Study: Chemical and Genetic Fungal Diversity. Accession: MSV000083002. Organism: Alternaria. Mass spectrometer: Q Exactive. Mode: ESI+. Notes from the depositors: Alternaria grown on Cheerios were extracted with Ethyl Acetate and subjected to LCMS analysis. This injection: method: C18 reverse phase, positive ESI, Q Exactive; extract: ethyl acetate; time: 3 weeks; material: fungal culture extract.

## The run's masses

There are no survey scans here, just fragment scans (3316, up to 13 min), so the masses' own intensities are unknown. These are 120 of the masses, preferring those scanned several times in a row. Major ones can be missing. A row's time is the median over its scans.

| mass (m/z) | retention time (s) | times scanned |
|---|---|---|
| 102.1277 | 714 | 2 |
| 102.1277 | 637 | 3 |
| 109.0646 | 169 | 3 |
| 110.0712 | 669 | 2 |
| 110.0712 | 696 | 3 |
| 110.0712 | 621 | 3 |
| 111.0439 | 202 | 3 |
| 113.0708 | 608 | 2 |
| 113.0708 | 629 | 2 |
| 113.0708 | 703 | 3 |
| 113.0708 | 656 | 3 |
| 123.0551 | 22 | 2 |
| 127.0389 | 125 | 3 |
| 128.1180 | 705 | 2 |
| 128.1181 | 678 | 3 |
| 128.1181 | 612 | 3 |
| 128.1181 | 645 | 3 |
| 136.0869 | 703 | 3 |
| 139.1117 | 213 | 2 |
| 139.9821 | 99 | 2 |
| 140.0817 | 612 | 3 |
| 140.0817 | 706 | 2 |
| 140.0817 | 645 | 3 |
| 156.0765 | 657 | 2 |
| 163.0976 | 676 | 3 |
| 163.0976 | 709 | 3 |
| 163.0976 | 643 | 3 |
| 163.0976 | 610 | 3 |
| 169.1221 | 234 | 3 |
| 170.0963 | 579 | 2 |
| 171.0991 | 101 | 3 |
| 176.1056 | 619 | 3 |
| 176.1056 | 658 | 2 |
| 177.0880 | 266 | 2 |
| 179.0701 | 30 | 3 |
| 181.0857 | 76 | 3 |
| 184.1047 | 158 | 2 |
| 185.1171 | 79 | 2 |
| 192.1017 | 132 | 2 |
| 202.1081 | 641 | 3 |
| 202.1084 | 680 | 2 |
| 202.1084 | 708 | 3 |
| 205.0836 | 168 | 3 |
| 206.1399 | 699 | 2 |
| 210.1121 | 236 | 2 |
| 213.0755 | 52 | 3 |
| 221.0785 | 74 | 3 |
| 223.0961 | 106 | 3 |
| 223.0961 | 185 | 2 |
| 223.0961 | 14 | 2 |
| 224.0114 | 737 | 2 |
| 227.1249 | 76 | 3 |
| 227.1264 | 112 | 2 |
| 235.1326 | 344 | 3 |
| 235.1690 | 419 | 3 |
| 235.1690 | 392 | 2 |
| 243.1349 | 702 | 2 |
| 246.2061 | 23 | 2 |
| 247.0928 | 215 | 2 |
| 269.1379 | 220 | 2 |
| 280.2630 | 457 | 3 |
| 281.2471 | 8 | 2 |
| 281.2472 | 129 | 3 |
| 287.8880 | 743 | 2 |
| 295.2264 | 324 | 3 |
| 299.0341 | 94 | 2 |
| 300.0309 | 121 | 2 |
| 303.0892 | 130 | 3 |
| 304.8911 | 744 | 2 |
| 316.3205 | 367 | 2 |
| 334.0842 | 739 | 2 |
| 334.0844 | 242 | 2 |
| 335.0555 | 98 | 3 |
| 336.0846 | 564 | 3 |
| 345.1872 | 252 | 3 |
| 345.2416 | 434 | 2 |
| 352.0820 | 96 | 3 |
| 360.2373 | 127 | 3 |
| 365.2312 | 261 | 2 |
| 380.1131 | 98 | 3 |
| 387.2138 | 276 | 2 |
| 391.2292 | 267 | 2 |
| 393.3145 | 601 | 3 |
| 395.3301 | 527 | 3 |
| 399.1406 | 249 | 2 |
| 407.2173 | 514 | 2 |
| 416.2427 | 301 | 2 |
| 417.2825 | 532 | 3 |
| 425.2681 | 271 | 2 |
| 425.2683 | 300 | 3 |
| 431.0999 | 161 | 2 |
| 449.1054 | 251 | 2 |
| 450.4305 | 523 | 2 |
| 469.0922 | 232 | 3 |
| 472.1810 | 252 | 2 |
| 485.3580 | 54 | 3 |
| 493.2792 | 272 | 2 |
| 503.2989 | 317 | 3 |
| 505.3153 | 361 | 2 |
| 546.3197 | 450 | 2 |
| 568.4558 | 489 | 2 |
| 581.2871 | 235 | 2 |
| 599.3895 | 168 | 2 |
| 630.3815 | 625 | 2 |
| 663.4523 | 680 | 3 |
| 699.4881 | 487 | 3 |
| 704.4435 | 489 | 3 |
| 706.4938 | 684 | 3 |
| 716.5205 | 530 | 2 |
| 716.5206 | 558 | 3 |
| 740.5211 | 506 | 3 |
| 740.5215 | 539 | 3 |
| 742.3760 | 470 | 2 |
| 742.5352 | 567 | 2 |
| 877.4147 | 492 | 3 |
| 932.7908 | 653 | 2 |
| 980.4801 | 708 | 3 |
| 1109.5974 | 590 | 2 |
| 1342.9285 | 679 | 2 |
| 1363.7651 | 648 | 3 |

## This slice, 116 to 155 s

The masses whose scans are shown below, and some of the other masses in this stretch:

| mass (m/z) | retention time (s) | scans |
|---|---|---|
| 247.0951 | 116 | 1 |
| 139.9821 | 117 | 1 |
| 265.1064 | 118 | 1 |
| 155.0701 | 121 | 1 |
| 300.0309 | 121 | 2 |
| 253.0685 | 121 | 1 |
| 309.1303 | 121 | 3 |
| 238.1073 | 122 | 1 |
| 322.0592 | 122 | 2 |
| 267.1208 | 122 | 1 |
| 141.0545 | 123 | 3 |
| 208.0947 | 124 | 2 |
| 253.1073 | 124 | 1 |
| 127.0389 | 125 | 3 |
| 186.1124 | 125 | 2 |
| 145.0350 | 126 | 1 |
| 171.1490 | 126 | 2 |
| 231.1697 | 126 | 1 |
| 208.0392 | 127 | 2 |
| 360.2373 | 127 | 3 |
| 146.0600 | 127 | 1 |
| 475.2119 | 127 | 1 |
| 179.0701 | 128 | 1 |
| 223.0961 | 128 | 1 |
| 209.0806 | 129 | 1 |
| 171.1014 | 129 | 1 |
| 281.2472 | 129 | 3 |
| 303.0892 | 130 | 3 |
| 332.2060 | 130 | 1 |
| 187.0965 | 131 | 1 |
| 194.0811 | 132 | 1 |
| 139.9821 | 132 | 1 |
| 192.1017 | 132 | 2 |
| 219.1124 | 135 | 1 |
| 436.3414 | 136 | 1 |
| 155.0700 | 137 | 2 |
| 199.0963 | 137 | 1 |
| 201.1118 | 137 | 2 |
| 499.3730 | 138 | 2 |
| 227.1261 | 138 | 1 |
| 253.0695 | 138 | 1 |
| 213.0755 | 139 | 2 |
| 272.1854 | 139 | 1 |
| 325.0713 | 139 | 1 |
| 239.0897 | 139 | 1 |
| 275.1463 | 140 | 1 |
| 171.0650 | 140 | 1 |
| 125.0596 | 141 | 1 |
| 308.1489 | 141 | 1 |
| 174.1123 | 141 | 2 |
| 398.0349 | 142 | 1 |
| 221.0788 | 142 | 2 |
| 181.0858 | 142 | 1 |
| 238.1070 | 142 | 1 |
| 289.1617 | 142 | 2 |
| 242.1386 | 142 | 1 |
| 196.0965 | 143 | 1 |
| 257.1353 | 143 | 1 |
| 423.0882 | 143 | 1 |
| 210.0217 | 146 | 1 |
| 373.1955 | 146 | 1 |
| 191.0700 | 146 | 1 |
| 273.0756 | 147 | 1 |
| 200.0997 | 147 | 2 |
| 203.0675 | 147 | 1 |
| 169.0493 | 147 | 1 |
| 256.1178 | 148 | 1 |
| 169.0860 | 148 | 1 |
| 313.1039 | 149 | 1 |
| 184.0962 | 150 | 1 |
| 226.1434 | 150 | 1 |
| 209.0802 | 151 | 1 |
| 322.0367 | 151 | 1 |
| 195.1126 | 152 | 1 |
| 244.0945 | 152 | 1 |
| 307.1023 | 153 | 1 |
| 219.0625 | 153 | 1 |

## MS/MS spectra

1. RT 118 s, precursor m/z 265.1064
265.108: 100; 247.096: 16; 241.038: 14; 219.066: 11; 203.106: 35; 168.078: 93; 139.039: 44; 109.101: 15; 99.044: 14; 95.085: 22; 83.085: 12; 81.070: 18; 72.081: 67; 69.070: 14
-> Likely formula C14H16O5 ([M+H]+, ion C14H17O5+).
Assigned peaks:
265.108 C14H17O5+ precursor
247.096 C14H15O4+ (loss of H2O)
219.066 C12H11O4+ (loss of C2H6O)
203.106 C13H15O2+ (loss of CH2O3)
168.078 C9H12O3+•
139.039 C7H7O3+ (loss of C7H10O2)
109.101 C8H13+ (loss of C6H4O5)
99.044 C5H7O2+ (loss of C9H10O3)
95.085 C7H11+ (loss of C7H6O5)
83.085 C6H11+ (loss of C8H6O5)
81.070 C6H9+ (loss of C8H8O5)
69.070 C5H9+ (loss of C9H8O5)
Ranked candidates for C14H16O5 [M+H]+:
COc1cc(C(C)C2OC(=O)C=C2C)oc(=O)c1C 0.38
CCc1c(O)cc(C(C)C2OC(=O)C=C2C)oc1=O (in silico) 0.03
other 0.59

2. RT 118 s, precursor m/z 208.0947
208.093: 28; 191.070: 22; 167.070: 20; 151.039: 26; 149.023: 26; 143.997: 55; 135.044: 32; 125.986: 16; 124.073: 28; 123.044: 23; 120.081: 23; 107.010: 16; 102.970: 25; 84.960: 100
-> Tentative composition C9H15NNaO3+. Another ion of the same compound would help confirm this.

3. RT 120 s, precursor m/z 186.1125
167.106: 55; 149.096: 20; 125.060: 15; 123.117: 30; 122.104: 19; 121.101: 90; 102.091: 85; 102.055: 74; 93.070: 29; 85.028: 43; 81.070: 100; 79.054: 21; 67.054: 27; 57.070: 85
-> Likely formula C9H15NO3 ([M+H]+, ion C9H16NO3+). A better scan would help confirm this.
Assigned peaks:
125.060 C7H9O2+ (loss of C2H7NO)
102.091 C5H12NO+ (loss of C4H4O2)
102.055 C4H8NO2+ (loss of C5H8O)
93.070 C7H9+ (loss of C2H7NO3)
85.028 C4H5O2+ (loss of C5H11NO)
81.070 C6H9+ (loss of C3H7NO3)
79.054 C6H7+ (loss of C3H9NO3)
67.054 C5H7+ (loss of C4H9NO3)
57.070 C4H9+ (loss of C5H7NO3)
Ranked candidates for C9H15NO3 [M+H]+:
CC(=O)CC(=O)NC(=O)CC(C)C (in silico) 0.06
2-methyl-N-(3-oxobutanoyl)butanamide, CCC(C)C(=O)NC(=O)CC(C)=O 0.05
N-(3-oxobutanoyl)pentanamide, CCCCC(=O)NC(=O)CC(C)=O 0.03
other 0.86

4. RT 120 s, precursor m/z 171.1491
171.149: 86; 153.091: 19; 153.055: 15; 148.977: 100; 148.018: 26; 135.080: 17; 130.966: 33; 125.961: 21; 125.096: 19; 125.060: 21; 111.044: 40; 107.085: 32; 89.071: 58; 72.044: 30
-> Ion formula C9H19N2O+; adduct and structure open. A better scan would help confirm this. Some main peaks are unassigned, so the spectrum may be mixed.

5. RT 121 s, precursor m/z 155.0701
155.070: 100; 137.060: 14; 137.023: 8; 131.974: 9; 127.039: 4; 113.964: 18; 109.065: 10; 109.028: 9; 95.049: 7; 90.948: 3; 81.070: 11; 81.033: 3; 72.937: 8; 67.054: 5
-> Likely formula C8H10O3 ([M+H]+, ion C8H11O3+).
Assigned peaks:
155.070 C8H11O3+ precursor
137.060 C8H9O2+ (loss of H2O)
127.039 C6H7O3+ (loss of C2H4)
109.065 C7H9O+ (loss of CH2O2)
109.028 C6H5O2+ (loss of C2H6O)
95.049 C6H7O+ (loss of C2H4O2)
81.070 C6H9+ (loss of C2H2O3)
81.033 C5H5O+ (loss of C3H6O2)
67.054 C5H7+ (loss of C3H4O3)

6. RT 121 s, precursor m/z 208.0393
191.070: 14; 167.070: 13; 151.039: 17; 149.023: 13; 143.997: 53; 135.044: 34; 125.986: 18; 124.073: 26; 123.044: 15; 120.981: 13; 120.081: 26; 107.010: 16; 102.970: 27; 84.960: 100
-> Not annotated.

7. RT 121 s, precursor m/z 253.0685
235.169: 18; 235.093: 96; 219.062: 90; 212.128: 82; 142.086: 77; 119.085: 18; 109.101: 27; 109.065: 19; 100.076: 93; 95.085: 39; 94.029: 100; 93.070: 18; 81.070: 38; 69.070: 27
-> By mass alone: 119.085 C9H11+, 109.065 C7H9O+, 100.076 C5H10NO+, 95.085 C7H11+, 94.029 C5H4NO+, 93.070 C7H9+, 81.070 C6H9+, 69.070 C5H9+.

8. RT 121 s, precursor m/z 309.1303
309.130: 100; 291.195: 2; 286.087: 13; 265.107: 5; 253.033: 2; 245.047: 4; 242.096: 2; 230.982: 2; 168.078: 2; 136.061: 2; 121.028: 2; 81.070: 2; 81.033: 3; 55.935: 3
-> Ion formula C14H22NaO6+; adduct and structure open. A better scan would help confirm this.

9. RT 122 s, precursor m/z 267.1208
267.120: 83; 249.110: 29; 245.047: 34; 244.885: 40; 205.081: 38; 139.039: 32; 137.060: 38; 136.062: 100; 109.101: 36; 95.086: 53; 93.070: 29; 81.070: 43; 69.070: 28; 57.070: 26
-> Precursor loses H2O to 249.110. By mass alone: 139.039 C7H7O3+, 137.060 C8H9O2+, 136.062 C5H6N5+, 109.101 C8H13+, 95.086 C7H11+, 93.070 C7H9+, 81.070 C6H9+, 69.070 C5H9+, 57.070 C4H9+. Possible markers: 136.062 (protonated adenine).

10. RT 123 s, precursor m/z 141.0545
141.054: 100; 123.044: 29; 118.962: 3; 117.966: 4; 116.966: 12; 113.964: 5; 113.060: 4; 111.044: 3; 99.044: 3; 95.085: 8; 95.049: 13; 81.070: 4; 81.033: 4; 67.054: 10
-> Likely formula C7H8O3 ([M+H]+, ion C7H9O3+).
Assigned peaks:
141.054 C7H9O3+ precursor
123.044 C7H7O2+ (loss of H2O)
113.060 C6H9O2+ (loss of CO)
111.044 C6H7O2+ (loss of CH2O)
99.044 C5H7O2+ (loss of C2H2O)
95.049 C6H7O+ (loss of CH2O2)
81.033 C5H5O+ (loss of C2H4O2)
67.054 C5H7+ (loss of C2H2O3)

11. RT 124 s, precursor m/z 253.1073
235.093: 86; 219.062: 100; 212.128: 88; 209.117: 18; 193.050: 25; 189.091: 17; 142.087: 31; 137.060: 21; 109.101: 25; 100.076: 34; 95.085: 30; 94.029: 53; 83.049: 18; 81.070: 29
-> Precursor loses CO2 to 209.117, CH2O2 + H2O to 189.091. By mass alone: 142.087 C7H12NO2+, 137.060 C8H9O2+, 109.101 C8H13+, 100.076 C5H10NO+, 95.085 C7H11+, 94.029 C5H4NO+, 83.049 C5H7O+, 81.070 C6H9+.

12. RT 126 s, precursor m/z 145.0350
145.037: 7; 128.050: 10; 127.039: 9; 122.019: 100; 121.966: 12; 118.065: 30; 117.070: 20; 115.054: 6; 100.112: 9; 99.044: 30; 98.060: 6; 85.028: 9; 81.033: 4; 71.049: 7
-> By mass alone: 99.044 C5H7O2+, 85.028 C4H5O2+, 71.049 C4H7O+.

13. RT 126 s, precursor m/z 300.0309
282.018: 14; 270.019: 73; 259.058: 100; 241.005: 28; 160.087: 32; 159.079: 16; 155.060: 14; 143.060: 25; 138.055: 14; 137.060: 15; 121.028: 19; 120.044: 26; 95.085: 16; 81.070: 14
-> Precursor loses CH2O to 270.019. By mass alone: 95.085 C7H11+, 81.070 C6H9+.

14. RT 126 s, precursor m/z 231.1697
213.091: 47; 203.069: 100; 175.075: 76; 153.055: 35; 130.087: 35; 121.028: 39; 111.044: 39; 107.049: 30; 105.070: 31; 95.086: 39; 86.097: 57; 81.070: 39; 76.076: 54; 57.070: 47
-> Likely formula C11H22N2O3 ([M+H]+, ion C11H23N2O3+). A better scan would help confirm this.
Assigned peaks:
130.087 C6H12NO2+ (loss of C5H11NO)
121.028 C7H5O2+
111.044 C6H7O2+
107.049 C7H7O+
105.070 C8H9+
95.086 C7H11+ (loss of C4H12N2O3)
86.097 C5H12N+ (loss of C6H11NO3)
81.070 C6H9+ (loss of C5H14N2O3)
76.076 C3H10NO+ (loss of C8H13NO2)
57.070 C4H9+ (loss of C7H14N2O3)

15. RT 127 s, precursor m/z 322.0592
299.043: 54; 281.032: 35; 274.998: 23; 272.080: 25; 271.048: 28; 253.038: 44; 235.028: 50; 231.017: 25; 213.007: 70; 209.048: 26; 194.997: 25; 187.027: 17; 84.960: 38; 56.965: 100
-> Probably not a sample metabolite as such: calcium adduct ion, CaC13H16NO6+.

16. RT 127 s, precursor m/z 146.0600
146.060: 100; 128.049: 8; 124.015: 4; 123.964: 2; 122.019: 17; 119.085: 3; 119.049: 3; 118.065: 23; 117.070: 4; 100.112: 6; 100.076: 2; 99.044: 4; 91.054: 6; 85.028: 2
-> Tentative composition C9H8NO+.

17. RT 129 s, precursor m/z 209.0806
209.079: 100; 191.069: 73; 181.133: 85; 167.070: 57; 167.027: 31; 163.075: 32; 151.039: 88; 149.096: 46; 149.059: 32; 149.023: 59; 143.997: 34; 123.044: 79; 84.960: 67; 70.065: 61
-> Precursor loses H2O to 191.069, C2H2O to 167.070, CH2O2 to 163.075, C2H4O2 to 149.059. By mass alone: 149.096 C10H13O+, 123.044 C7H7O2+, 70.065 C4H8N+. Possible markers: 70.065 (proline immonium).

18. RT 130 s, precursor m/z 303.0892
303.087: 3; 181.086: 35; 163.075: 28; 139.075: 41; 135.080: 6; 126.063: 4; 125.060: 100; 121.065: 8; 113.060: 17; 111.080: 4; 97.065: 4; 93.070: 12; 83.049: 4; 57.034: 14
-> Formula candidates: C13H19O6S+ 0.75. If right, neutral C13H18O6S, [M+H]+. If C13H19O6S+: assigned ions: 181.086 C10H13O3+, 163.075 C10H11O2+, 139.075 C8H11O2+, 135.080 C9H11O+, 125.060 C7H9O2+, 121.065 C8H9O+, 113.060 C6H9O2+, 111.080 C7H11O+, 97.065 C6H9O+, 93.070 C7H9+, 83.049 C5H7O+, 57.034 C3H5O+.

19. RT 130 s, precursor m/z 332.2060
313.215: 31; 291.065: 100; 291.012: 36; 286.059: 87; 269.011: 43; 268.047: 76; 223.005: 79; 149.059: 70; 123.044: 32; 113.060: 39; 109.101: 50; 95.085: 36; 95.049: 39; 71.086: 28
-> Tentative composition C16H30NO6+. A better scan would help confirm this.

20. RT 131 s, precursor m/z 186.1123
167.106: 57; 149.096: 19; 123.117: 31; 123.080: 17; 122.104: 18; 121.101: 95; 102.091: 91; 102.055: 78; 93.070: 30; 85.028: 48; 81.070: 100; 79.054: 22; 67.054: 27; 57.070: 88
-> Likely formula C9H15NO3 ([M+H]+, ion C9H16NO3+). A better scan would help confirm this.
Assigned peaks:
123.080 C8H11O+ (loss of CH5NO2)
102.091 C5H12NO+ (loss of C4H4O2)
102.055 C4H8NO2+ (loss of C5H8O)
93.070 C7H9+ (loss of C2H7NO3)
85.028 C4H5O2+ (loss of C5H11NO)
81.070 C6H9+ (loss of C3H7NO3)
79.054 C6H7+ (loss of C3H9NO3)
67.054 C5H7+ (loss of C4H9NO3)
57.070 C4H9+ (loss of C5H7NO3)
Ranked candidates for C9H15NO3 [M+H]+:
CC(=O)CC(=O)NC(=O)CC(C)C (in silico) 0.06
2-methyl-N-(3-oxobutanoyl)butanamide, CCC(C)C(=O)NC(=O)CC(C)=O 0.05
N-(3-oxobutanoyl)pentanamide, CCCCC(=O)NC(=O)CC(C)=O 0.04
other 0.85

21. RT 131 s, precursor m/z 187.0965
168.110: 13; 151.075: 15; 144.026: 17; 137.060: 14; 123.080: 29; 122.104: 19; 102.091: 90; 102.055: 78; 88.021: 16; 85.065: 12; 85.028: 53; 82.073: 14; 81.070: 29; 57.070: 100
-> Tentative composition C9H15O4+.

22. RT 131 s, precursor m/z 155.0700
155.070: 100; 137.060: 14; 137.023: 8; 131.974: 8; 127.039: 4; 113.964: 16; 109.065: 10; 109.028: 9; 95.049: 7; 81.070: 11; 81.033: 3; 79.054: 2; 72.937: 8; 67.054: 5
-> Likely formula C8H10O3 ([M+H]+, ion C8H11O3+).
Assigned peaks:
155.070 C8H11O3+ precursor
137.060 C8H9O2+ (loss of H2O)
127.039 C6H7O3+ (loss of C2H4)
109.065 C7H9O+ (loss of CH2O2)
109.028 C6H5O2+ (loss of C2H6O)
95.049 C6H7O+ (loss of C2H4O2)
81.070 C6H9+ (loss of C2H2O3)
81.033 C5H5O+ (loss of C3H6O2)
79.054 C6H7+ (loss of C2H4O3)
67.054 C5H7+ (loss of C3H4O3)

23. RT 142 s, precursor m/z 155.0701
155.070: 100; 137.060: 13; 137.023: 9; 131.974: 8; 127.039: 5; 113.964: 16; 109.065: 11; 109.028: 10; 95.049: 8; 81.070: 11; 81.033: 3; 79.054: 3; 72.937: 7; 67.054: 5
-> Likely formula C8H10O3 ([M+H]+, ion C8H11O3+).
Assigned peaks:
155.070 C8H11O3+ precursor
137.060 C8H9O2+ (loss of H2O)
127.039 C6H7O3+ (loss of C2H4)
109.065 C7H9O+ (loss of CH2O2)
109.028 C6H5O2+ (loss of C2H6O)
95.049 C6H7O+ (loss of C2H4O2)
81.070 C6H9+ (loss of C2H2O3)
81.033 C5H5O+ (loss of C3H6O2)
79.054 C6H7+ (loss of C2H4O3)
67.054 C5H7+ (loss of C3H4O3)

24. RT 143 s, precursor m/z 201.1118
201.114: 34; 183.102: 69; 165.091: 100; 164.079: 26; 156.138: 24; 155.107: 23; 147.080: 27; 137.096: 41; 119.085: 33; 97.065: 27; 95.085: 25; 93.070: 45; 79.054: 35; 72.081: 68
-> Tentative composition C10H17O4+.
Assigned peaks:
201.114 C10H17O4+ precursor
165.091 C10H13O2+ (loss of 2 H2O)
155.107 C9H15O2+ (loss of CH2O2)
147.080 C10H11O+ (loss of 3 H2O)
137.096 C9H13O+ (loss of CH2O2 + H2O)
119.085 C9H11+
97.065 C6H9O+ (loss of C4H8O3)
95.085 C7H11+ (loss of C3H6O4)
93.070 C7H9+ (loss of C3H8O4)
79.054 C6H7+ (loss of C4H10O4)

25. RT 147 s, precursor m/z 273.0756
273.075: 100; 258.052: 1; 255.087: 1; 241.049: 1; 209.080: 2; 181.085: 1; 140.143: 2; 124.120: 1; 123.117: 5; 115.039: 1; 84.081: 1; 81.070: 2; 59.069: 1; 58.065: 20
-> Tentative composition C15H13O5+.

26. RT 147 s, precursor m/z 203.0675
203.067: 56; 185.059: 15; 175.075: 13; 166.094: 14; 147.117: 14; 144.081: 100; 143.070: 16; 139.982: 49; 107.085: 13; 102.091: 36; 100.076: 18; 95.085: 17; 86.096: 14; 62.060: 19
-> By mass alone: 107.085 C8H11+, 100.076 C5H10NO+, 95.085 C7H11+, 86.096 C5H12N+, 62.060 C2H8NO+.

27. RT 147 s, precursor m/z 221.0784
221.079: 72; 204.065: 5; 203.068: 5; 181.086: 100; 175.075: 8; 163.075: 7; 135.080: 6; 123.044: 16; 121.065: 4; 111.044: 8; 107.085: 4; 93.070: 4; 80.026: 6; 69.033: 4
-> Likely formula C10H14O4 ([M+Na]+, ion C10H14NaO4+). A better scan would help confirm this.
Assigned peaks:
221.079 C10H14NaO4+ precursor
203.068 C10H12NaO3+ (loss of H2O)
181.086 C10H13O3+ (loss of HNaO)
163.075 C10H11O2+
135.080 C9H11O+ (loss of CH3NaO3)
123.044 C7H7O2+ (loss of C3H7NaO2)
111.044 C6H7O2+ (loss of C4H7NaO2)
69.033 C4H5O+ (loss of C6H9NaO3)

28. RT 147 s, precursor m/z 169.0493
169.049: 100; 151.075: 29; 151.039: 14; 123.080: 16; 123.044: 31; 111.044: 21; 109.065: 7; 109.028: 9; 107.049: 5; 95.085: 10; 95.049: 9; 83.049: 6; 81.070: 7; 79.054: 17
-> Likely formula C8H8O4 ([M+H]+, ion C8H9O4+).
Assigned peaks:
169.049 C8H9O4+ precursor
151.039 C8H7O3+ (loss of H2O)
123.044 C7H7O2+ (loss of CH2O2)
111.044 C6H7O2+ (loss of C2H2O2)
109.028 C6H5O2+ (loss of C2H4O2)
107.049 C7H7O+ (loss of CH2O3)
95.049 C6H7O+ (loss of C2H2O3)
83.049 C5H7O+ (loss of C3H2O3)
81.070 C6H9+ (loss of C2O4)
79.054 C6H7+ (loss of C2H2O4)
Ranked candidates for C8H8O4 [M+H]+:
Norcantharidin, O=C1OC(=O)C2C3CCC(O3)C12 0.10
5,7,9-trioxatricyclo[6.3.0.02,6]undec-10-en-4-one, O=C1CC2C(O1)OC1OC=CC12 0.04
other 0.86

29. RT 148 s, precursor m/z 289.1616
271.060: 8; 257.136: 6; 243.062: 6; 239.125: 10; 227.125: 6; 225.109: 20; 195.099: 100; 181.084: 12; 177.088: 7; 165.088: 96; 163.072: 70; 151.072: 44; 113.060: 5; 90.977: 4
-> Tentatively COCNc1nc(NCOC)nc(N(CO)COC)n1 or a related isomer (C10H20N6O4, [M+H]+). Class: Organooxygen compounds.
Assigned peaks:
257.136 C9H17N6O3+ (loss of CH4O)
239.125 C9H15N6O2+
227.125 C8H15N6O2+ (loss of C2H6O2)
225.109 C8H13N6O2+
195.099 C7H11N6O+
181.084 C8H11N3O2+•
177.088 C7H9N6+
113.060 C6H9O2+ (loss of C4H12N6O2)
Ranked candidates for C10H20N6O4 [M+H]+:
COCNc1nc(NCOC)nc(N(CO)COC)n1 0.33
COCN(CO)c1nc(N)nc(N(COC)COC)n1 0.23
other 0.44

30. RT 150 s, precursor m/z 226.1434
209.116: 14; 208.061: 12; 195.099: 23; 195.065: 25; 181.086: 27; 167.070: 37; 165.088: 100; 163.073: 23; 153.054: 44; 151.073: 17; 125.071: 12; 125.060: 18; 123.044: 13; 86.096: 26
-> Tentative composition C12H20NO3+. Some main peaks are unassigned, so the spectrum may be mixed.

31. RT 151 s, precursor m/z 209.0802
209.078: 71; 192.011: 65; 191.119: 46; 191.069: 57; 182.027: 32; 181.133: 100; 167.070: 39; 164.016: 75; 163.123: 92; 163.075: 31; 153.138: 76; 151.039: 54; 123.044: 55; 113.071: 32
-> Precursor loses H2O to 191.069, C2H2O to 167.070, CH2O2 to 163.075. By mass alone: 123.044 C7H7O2+, 113.071 C5H9N2O+.

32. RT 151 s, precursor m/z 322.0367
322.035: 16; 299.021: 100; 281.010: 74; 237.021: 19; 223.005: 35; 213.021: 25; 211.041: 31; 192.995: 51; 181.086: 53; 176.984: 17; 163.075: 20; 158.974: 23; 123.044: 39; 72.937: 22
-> Probably not a sample metabolite as such: iron adduct ion, FeC13H16NO5+.

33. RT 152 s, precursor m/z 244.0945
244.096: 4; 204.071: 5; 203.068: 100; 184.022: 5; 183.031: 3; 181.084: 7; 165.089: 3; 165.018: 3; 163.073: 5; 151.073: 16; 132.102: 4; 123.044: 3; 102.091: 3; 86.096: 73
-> Tentative composition C12H15NNaO3+. A better scan would help confirm this.
Assigned peaks:
244.096 C12H15NNaO3+ precursor
203.068 C10H12NaO3+ (loss of C2H3N)
163.073 C8H12NaO2+ (loss of C4H3NO)
151.073 C7H12NaO2+ (loss of C5H3NO)
86.096 C5H12N+ (loss of C7H3NaO3)

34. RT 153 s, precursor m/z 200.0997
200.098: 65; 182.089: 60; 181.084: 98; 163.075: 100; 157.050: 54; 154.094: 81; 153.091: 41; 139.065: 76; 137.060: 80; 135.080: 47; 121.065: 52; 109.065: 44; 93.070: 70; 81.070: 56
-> Likely formula C10H14O4 ([M+H]+, ion C10H15O4+). What was isolated is the M+1 isotope of that ion.

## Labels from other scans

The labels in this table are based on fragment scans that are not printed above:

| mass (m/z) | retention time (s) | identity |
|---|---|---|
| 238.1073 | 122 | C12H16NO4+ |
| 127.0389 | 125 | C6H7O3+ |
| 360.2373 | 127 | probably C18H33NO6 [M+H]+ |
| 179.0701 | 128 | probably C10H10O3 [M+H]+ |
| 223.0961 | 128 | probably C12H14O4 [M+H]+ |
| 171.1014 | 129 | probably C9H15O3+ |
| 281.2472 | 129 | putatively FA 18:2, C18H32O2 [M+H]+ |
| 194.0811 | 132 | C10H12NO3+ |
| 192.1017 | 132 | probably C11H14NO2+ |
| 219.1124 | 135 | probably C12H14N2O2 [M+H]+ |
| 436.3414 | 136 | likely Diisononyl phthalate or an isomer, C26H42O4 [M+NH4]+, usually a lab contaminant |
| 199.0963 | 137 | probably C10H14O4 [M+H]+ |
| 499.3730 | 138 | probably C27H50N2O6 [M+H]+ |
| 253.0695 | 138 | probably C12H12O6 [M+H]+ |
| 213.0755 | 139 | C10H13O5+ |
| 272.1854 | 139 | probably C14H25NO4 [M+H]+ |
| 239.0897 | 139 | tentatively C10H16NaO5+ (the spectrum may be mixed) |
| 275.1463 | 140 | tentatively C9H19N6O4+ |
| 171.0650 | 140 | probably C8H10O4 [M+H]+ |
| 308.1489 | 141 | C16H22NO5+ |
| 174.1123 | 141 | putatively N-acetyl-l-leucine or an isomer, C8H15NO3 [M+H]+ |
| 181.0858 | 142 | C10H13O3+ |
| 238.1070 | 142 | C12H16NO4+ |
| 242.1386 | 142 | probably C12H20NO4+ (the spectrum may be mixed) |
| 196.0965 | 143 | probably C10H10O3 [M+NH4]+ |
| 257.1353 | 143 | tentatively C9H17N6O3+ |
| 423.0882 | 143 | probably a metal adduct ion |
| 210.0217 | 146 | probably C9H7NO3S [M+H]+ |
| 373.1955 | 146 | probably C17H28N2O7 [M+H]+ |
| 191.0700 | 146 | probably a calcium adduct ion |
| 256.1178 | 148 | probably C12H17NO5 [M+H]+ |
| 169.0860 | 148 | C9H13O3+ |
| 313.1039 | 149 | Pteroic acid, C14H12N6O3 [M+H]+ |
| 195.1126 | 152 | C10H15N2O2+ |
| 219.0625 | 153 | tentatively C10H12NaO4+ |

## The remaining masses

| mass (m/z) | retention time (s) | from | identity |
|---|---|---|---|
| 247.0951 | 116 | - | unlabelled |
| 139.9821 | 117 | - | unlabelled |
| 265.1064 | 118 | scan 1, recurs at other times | probably C14H16O5 [M+H]+ (perhaps background, or a peak's tail) |
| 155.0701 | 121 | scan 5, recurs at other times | probably C8H10O3 [M+H]+ (perhaps background, or a peak's tail) |
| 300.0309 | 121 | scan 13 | unlabelled |
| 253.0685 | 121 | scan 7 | unlabelled |
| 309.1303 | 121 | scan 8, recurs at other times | probably C14H22NaO6+ (perhaps background, or a peak's tail) |
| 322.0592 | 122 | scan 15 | probably a calcium adduct ion |
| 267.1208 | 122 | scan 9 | unlabelled |
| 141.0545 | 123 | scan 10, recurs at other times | probably C7H8O3 [M+H]+ (perhaps background, or a peak's tail) |
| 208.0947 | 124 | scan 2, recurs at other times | tentatively C9H15NNaO3+ (perhaps background, or a peak's tail) |
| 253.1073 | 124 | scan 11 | unlabelled |
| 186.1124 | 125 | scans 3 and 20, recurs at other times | probably C9H15NO3 [M+H]+ (perhaps background, or a peak's tail) |
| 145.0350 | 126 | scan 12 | unlabelled |
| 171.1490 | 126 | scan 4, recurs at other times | probably C9H19N2O+ (the spectrum may be mixed) (perhaps background, or a peak's tail) |
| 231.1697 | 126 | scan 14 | probably C11H22N2O3 [M+H]+ |
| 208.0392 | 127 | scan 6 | unlabelled |
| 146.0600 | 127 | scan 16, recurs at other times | tentatively C9H8NO+ (perhaps background, or a peak's tail) |
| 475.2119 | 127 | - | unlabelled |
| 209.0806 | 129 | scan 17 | unlabelled |
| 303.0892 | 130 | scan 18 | unlabelled |
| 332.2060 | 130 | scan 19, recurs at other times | tentatively C16H30NO6+ (perhaps background, or a peak's tail) |
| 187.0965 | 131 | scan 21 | tentatively C9H15O4+ |
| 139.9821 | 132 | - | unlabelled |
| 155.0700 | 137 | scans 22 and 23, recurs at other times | probably C8H10O3 [M+H]+ (perhaps background, or a peak's tail) |
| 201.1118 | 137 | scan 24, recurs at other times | tentatively C10H17O4+ (perhaps background, or a peak's tail) |
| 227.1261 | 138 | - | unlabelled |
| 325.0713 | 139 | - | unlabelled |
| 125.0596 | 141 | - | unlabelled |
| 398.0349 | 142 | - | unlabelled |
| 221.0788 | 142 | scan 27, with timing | probably [M+Na]+ of the molecule that gives 199.0963 (C10H14O4) |
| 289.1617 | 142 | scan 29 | tentatively COCNc1nc(NCOC)nc(N(CO)COC)n1 or an isomer, C10H20N6O4 [M+H]+, usually a lab contaminant |
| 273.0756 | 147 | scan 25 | tentatively C15H13O5+ |
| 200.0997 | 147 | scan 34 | perhaps an isotope peak of C10H15O4+ |
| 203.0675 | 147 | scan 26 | unlabelled |
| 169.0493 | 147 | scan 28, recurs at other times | probably C8H8O4 [M+H]+ (perhaps background, or a peak's tail) |
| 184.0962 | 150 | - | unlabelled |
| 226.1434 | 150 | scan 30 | tentatively C12H20NO3+ (the spectrum may be mixed) |
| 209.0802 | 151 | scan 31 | unlabelled |
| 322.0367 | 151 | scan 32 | probably an iron adduct ion |
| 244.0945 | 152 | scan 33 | tentatively C12H15NNaO3+ |
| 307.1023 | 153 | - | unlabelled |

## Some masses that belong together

- At 137 s, 2 masses probably come from one molecule, C10H14O4: 199.0963 [M+H]+ and 221.0788 [M+Na]+.